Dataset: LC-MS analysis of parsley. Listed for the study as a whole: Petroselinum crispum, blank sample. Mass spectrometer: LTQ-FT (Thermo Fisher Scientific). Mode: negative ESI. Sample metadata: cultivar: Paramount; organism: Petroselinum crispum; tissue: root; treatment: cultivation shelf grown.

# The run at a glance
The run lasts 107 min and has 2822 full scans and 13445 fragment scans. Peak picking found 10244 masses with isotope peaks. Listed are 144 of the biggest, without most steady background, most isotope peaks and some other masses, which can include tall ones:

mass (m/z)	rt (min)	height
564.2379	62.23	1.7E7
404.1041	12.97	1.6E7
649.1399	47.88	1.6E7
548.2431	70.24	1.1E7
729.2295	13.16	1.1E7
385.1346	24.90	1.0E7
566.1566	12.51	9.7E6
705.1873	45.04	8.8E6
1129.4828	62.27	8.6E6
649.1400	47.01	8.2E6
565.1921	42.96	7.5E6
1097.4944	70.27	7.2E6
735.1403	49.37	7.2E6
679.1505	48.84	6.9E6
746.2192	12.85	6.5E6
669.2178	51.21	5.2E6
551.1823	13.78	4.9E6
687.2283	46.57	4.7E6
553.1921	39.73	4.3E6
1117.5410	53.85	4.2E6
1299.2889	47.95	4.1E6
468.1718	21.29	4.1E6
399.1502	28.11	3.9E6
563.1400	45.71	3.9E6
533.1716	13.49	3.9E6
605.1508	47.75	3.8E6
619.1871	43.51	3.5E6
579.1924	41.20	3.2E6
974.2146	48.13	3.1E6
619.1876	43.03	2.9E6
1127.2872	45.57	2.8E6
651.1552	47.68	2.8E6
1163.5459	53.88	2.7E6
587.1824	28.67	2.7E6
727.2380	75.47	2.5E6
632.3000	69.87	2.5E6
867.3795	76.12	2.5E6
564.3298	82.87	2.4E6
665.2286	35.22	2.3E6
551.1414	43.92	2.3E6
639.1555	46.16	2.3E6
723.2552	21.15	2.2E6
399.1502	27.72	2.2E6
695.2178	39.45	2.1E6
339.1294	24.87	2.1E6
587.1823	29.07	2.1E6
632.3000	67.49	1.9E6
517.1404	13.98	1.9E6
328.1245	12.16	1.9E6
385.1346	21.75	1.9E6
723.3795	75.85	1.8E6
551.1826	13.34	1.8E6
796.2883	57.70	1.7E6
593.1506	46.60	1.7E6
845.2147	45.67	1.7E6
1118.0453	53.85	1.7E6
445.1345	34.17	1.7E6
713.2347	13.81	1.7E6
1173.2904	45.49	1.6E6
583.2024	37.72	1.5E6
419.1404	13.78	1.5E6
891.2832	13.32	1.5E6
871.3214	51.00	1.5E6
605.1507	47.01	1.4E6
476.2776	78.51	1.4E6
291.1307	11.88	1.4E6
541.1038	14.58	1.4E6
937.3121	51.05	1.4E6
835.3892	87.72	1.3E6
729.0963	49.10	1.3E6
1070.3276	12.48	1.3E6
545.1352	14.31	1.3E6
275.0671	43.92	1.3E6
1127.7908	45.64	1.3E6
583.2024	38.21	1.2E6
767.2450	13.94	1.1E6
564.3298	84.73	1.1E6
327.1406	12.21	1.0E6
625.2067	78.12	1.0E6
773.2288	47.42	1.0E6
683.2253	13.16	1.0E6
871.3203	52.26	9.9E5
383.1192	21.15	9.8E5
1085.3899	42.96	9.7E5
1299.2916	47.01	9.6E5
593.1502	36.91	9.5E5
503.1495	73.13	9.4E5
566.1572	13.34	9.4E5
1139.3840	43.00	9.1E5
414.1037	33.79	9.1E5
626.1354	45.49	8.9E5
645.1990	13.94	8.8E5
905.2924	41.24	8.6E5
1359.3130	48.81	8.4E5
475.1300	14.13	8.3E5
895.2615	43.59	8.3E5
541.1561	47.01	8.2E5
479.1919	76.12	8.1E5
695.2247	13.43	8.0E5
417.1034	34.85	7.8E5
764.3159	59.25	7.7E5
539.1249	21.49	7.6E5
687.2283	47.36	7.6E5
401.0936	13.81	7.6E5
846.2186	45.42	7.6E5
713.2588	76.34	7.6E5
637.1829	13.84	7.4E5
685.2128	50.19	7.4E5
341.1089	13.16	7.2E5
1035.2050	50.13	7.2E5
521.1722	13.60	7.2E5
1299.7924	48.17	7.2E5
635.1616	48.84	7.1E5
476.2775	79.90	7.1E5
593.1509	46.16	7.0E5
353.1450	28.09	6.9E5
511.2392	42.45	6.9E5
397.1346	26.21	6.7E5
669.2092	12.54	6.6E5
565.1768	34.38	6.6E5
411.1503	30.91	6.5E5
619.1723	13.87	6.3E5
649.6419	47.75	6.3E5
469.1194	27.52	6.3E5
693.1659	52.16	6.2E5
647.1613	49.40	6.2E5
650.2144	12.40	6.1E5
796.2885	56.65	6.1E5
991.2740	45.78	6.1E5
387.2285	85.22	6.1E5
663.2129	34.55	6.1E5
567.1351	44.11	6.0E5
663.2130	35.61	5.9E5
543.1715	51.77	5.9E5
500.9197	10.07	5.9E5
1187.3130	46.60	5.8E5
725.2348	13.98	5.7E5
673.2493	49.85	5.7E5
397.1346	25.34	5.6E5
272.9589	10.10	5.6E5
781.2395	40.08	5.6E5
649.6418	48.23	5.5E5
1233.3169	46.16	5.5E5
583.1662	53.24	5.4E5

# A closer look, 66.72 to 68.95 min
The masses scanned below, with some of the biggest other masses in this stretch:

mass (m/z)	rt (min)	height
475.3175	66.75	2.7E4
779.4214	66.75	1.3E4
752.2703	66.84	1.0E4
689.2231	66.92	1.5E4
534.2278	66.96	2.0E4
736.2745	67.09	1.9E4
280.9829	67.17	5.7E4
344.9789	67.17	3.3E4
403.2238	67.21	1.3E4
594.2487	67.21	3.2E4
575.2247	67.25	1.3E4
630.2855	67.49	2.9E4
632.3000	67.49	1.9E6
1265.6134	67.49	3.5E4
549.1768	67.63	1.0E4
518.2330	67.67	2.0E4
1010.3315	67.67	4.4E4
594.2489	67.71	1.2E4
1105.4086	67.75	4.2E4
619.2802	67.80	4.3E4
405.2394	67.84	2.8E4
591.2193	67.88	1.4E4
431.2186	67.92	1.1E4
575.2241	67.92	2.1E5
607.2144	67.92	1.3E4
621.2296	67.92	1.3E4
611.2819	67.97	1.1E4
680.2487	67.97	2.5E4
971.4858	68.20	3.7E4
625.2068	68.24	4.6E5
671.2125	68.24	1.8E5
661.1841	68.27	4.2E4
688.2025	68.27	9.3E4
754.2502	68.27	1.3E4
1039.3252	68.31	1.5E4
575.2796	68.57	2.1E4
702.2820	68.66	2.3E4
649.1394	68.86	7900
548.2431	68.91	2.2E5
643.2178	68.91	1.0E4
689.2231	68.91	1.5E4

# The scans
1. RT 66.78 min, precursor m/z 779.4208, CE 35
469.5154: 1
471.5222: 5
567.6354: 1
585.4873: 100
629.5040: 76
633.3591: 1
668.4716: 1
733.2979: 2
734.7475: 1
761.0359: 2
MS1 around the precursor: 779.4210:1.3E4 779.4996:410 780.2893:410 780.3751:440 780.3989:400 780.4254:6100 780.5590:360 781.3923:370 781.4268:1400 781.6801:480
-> Best ion formula, uncertain: C41H63O14-. Much of the strong signal is not assigned to this ion.

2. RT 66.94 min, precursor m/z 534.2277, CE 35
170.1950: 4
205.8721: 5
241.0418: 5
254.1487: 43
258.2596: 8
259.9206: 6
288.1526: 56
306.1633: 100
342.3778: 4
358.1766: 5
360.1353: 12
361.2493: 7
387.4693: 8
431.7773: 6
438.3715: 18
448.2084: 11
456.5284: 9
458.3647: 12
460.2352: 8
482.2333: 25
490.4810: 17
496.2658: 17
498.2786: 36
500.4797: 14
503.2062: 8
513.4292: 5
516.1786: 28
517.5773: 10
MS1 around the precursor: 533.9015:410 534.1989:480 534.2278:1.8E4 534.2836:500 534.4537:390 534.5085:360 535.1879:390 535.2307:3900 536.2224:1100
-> Candidate ion formulas, none certain: C26H36N3O7S-, score 0.18. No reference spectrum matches.

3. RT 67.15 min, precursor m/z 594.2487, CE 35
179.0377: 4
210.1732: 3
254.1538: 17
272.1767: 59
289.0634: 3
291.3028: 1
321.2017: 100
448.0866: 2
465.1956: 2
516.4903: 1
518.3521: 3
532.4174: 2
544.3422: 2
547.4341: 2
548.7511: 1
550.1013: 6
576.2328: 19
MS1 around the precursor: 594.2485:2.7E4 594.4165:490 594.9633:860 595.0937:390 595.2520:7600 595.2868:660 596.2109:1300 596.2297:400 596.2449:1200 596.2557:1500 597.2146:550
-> Candidate ion formulas, none certain: C28H40N3O9S-, score 0.24. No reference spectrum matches.

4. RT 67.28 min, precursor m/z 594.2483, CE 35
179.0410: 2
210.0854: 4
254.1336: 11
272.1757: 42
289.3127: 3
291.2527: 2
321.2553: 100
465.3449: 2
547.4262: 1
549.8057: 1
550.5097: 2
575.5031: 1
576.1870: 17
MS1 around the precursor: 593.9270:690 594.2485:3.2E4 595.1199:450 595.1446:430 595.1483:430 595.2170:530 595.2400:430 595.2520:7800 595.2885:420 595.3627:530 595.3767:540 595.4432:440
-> Candidate ion formulas, none certain: C28H40N3O9S-, score 0.25. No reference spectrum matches.

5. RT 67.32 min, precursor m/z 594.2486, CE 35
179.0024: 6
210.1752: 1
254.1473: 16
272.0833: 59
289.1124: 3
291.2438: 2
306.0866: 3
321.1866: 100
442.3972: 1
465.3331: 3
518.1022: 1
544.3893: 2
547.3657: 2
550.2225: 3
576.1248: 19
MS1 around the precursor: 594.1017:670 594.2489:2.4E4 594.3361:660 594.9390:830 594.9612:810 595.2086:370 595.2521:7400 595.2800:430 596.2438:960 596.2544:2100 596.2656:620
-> Candidate ion formulas, none certain: C28H40N3O9S-, score 0.39. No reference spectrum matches.

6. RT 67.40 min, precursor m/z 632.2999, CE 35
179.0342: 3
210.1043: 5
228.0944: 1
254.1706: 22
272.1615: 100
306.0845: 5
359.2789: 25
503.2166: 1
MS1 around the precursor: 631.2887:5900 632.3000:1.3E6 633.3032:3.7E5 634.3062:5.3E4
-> Candidate ion formulas, none certain: C32H46N3O8S-, score 0.14. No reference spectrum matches.

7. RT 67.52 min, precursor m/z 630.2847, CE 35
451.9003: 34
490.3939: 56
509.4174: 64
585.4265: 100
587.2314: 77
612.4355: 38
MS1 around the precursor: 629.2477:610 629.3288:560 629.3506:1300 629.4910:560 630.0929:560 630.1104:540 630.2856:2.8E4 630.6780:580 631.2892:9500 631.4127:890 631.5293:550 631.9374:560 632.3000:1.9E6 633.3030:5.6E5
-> Best ion formula, uncertain: C35H41ClN5O4-. Much of the strong signal is not assigned to this ion.

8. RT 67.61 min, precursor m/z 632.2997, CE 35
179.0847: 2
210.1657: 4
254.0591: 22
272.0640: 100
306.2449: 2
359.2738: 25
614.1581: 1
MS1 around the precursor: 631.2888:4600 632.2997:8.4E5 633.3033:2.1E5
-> Best ion formula, uncertain: C35H43ClN5O4-.
Fragment ions:
- 254.0591 C12H13ClNO3-

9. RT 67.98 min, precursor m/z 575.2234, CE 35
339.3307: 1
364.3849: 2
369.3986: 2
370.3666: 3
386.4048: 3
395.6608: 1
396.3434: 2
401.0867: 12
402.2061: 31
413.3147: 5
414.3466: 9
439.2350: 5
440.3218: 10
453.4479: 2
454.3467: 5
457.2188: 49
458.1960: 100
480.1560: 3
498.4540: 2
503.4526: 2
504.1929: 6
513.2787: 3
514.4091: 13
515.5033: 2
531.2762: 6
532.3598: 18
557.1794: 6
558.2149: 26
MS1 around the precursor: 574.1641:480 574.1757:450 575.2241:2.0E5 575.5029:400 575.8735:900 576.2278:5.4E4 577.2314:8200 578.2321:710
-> Candidate ion formulas, none certain: C28H35N2O11-, score 0.14. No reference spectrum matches.

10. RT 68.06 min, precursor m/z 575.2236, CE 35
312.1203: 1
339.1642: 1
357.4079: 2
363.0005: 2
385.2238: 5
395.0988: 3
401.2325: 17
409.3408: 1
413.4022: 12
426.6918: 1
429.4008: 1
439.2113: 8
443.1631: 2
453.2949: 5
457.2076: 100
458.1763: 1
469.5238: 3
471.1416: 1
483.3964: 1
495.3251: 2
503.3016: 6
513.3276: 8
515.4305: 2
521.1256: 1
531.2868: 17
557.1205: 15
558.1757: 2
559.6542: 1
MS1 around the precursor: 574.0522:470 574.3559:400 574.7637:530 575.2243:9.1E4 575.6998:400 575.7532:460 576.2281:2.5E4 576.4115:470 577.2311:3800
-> Candidate ion formulas, none certain: C28H35N2O11-, score 0.25. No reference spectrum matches.

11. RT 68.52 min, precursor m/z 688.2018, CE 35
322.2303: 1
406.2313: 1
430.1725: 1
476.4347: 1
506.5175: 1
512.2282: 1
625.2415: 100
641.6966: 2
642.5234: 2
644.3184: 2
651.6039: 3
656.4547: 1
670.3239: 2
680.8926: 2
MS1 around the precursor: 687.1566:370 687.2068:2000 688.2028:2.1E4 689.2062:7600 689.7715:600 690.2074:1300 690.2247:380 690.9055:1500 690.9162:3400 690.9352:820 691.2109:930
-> Candidate ion formulas, none certain: C40H36NO6P2-, score 0.08. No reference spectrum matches.

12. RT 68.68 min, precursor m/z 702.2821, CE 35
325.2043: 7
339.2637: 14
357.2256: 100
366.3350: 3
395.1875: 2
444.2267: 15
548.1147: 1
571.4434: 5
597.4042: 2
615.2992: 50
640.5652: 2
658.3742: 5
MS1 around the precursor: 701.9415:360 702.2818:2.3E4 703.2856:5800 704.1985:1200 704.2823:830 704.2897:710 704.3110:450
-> Candidate ion formulas, none certain: C38H44ClF3NO6-, score 0.84. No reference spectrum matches.

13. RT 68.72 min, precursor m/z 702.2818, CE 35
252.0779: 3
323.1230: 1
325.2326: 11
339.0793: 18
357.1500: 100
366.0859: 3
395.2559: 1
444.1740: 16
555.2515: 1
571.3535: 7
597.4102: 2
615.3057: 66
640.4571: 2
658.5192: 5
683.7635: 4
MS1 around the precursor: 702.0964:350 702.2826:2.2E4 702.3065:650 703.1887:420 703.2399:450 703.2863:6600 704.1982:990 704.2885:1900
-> Candidate ion formulas, none certain: C39H42F2N3O5S-, score 0.24. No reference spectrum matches.

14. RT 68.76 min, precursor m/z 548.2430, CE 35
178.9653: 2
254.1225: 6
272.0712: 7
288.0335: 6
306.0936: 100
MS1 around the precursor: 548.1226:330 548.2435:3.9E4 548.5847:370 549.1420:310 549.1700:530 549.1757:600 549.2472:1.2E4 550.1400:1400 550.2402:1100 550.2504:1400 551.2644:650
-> Candidate ion formulas, none certain: C27H38N3O7S-, score 0.50. The first would be C27H39N3O7S as [M-H]-. Assuming C27H38N3O7S-: fragments: 288.0335 C14H10NO4S-, 254.1225 C13H20NO2S-. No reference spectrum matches.

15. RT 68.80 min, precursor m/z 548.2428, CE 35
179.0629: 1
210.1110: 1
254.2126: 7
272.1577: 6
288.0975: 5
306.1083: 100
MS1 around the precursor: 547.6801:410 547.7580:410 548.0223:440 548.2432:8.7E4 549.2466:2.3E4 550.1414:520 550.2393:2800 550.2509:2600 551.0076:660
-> Candidate ion formulas, none certain: C27H38N3O7S-, score 0.41. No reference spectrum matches.

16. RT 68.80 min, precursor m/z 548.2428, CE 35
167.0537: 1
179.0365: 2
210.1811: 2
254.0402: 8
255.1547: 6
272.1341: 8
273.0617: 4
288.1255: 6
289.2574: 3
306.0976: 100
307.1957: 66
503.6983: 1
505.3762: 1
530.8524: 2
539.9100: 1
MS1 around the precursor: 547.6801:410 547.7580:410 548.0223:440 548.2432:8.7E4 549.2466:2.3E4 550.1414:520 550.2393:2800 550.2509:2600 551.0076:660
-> Candidate ion formulas, none certain: C27H38N3O7S-, score 0.37. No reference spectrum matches.

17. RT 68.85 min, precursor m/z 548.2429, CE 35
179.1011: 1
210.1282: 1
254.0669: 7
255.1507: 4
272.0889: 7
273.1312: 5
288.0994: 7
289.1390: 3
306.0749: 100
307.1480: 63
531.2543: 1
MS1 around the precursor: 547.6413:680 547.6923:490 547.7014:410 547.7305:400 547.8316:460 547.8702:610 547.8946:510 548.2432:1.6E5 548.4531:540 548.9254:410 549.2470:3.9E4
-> Candidate ion formulas, none certain: C27H38N3O7S-, score 0.20. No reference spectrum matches.

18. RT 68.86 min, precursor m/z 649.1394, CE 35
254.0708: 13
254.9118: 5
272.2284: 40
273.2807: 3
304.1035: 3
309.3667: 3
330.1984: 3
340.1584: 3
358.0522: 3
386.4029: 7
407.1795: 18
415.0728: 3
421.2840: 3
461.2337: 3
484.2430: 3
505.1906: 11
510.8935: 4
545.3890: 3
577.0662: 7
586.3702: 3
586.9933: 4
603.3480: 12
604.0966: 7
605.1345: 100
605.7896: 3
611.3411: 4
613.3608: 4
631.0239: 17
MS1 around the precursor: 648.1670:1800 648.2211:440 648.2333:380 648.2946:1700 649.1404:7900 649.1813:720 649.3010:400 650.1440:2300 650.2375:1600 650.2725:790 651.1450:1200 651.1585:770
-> Best ion formula, uncertain: C29H29O17-. A better scan would help confirm this. Much of the strong signal is not assigned to this ion.

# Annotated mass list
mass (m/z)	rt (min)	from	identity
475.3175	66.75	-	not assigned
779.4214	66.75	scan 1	tentatively C41H63O14- (the spectrum may be mixed)
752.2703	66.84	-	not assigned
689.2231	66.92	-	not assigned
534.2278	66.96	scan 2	not assigned
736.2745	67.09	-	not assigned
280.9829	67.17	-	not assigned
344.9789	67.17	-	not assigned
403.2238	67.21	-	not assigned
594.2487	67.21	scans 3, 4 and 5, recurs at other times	not assigned (perhaps background, or a peak's tail)
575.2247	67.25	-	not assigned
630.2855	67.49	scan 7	tentatively C35H41ClN5O4- (the spectrum may be mixed)
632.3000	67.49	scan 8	tentatively C35H43ClN5O4-
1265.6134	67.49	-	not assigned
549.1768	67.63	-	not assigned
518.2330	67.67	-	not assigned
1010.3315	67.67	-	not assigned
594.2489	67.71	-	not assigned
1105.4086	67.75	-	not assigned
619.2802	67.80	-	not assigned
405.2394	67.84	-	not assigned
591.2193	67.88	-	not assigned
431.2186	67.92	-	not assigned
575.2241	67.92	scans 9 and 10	not assigned
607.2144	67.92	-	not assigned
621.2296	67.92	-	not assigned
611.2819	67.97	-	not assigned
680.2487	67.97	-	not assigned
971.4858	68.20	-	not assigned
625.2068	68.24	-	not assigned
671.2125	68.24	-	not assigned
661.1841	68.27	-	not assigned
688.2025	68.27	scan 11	not assigned
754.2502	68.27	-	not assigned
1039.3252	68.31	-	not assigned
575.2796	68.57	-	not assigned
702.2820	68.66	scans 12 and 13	not assigned
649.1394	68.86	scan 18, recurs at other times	tentatively C29H29O17- (the spectrum may be mixed) (perhaps background, or a peak's tail)
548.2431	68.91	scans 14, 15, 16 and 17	not assigned
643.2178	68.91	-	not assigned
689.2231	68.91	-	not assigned